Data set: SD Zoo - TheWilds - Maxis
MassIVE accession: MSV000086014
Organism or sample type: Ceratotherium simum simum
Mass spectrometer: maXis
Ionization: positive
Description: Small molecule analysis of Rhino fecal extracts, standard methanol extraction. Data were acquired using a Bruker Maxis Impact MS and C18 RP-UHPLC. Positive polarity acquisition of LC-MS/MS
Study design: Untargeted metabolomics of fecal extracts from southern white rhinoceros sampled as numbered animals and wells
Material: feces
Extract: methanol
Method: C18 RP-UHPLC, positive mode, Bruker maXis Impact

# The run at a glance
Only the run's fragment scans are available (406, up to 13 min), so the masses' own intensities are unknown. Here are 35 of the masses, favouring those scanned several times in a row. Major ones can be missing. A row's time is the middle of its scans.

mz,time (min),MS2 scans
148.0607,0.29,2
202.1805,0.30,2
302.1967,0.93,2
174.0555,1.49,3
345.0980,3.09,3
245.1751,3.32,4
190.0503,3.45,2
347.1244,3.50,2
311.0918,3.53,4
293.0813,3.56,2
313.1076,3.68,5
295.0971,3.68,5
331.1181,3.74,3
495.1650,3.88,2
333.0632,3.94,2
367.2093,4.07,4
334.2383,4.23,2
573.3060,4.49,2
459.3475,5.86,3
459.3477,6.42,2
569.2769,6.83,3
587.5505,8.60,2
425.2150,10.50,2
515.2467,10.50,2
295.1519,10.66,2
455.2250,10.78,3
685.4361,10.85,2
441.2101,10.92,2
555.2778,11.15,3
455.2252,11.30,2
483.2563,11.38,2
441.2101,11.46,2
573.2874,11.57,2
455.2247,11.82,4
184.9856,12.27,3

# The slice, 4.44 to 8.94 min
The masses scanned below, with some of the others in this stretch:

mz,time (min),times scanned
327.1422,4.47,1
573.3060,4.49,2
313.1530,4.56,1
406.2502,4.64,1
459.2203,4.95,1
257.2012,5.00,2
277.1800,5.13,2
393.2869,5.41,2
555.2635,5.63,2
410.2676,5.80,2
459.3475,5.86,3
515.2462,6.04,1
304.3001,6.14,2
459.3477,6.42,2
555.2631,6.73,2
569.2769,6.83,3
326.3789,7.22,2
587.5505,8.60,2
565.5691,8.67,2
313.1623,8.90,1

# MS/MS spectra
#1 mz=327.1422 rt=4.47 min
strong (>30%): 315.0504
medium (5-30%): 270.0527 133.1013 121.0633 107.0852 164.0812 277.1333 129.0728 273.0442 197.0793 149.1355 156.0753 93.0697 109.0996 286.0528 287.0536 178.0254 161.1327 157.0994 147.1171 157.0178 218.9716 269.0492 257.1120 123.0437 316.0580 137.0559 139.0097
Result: Tentative composition C14H24NaO7+. This spectrum alone may not be enough to confirm it. Much of the strong signal is not assigned to this ion.

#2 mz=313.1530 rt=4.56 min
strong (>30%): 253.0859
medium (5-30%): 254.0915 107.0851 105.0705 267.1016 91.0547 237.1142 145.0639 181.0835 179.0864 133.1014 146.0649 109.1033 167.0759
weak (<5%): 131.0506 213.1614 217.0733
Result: By mass alone: 133.1014 C10H13+, 107.0851 C8H11+, 105.0705 C8H9+, 91.0547 C7H7+. Candidate ion formulas, none certain: C11H26N2O6P+ 0.40.

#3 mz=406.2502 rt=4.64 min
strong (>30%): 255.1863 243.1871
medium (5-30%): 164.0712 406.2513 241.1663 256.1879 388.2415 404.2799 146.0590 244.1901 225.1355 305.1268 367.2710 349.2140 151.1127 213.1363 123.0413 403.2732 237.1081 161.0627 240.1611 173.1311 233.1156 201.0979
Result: Tentative composition C25H32N3O2+. (p = 0.64).
Fragment ions:
  406.2513 = C25H32N3O2+ precursor
  388.2415 = C25H30N3O+
  255.1863 = C17H23N2+
  243.1871 = C16H23N2+
  164.0712 = C9H10NO2+
  151.1127 = C10H15O+

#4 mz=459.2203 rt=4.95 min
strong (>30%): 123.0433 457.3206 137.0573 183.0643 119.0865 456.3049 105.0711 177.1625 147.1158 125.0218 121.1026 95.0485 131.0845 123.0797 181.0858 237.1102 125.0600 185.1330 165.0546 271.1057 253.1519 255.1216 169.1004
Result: Tentative composition C24H29F2N4O3+. (p = 0.51).
Structure candidates for C24H28F2N4O3 [M+H]+, most likely first:
  Cc1cccc(C(C)C(O)C=CC2C(=O)CC3OC(=CCCCc4nn[nH]n4)C(F)(F)C32)c1 (in silico): 11%
  not listed: 89%
Fragment ions:
  271.1057 = C16H13F2N2+
  253.1519 = C14H19F2N2+
  237.1102 = C14H15F2O+
  185.1330 = C14H17+
  183.0643 = C7H9N3O3+•
  181.0858 = C10H13O3+
  165.0546 = C9H9O3+
  125.0600 = C7H9O2+
  125.0218 = C4H3N3O2+•
  95.0485 = C6H7O+

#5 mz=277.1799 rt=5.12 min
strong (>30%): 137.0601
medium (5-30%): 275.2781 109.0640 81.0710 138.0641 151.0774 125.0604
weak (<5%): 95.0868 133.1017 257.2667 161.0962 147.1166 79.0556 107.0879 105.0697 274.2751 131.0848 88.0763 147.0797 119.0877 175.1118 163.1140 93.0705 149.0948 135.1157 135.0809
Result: Tentative composition C17H25O3+. This ion alone may not settle the call. (p = 0.86).
Fragment ions:
  161.0962 = C11H13O+
  133.1017 = C10H13+
  125.0604 = C7H9O2+
  95.0868 = C7H11+
  81.0710 = C6H9+

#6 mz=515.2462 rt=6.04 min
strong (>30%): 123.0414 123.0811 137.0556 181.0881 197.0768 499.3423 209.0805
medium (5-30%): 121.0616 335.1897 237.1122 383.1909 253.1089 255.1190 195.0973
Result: Tentative composition C21H35N6O9+. This spectrum alone may not be enough to confirm it. (p = 0.79).
Fragment ions:
  383.1909 = C12H27N6O8+
  335.1897 = C20H23N4O+
  237.1122 = C13H17O4+
  197.0768 = C5H13N2O6+
  195.0973 = C6H15N2O5+
  123.0811 = C8H11O+
  121.0616 = C3H9N2O3+

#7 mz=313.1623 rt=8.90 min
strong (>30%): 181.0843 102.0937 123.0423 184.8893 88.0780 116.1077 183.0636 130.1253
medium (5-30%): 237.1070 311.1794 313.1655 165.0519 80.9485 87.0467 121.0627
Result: Tentative composition C14H26NaO6+. A better scan would help confirm this.

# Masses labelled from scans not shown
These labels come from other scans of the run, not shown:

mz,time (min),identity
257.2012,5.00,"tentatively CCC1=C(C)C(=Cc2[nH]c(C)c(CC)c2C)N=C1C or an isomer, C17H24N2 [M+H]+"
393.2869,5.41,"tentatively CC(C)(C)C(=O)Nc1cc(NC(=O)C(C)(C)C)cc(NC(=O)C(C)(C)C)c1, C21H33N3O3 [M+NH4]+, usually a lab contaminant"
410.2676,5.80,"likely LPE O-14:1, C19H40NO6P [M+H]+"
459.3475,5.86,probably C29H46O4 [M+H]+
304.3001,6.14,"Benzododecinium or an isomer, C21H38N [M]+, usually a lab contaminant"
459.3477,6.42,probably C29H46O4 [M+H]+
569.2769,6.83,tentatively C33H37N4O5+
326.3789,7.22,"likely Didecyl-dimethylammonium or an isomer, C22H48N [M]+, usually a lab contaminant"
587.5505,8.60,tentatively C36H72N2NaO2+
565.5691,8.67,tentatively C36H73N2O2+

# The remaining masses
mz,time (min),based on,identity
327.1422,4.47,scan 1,tentatively C14H24NaO7+ (the spectrum may be mixed)
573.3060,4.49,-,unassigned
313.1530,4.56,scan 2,unassigned
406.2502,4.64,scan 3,tentatively C25H32N3O2+
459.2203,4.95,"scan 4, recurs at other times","tentatively C24H29F2N4O3+ (perhaps background, or a peak's tail)"
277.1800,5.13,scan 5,tentatively C17H25O3+
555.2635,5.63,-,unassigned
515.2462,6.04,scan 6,tentatively C21H35N6O9+
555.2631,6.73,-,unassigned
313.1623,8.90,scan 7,tentatively C14H26NaO6+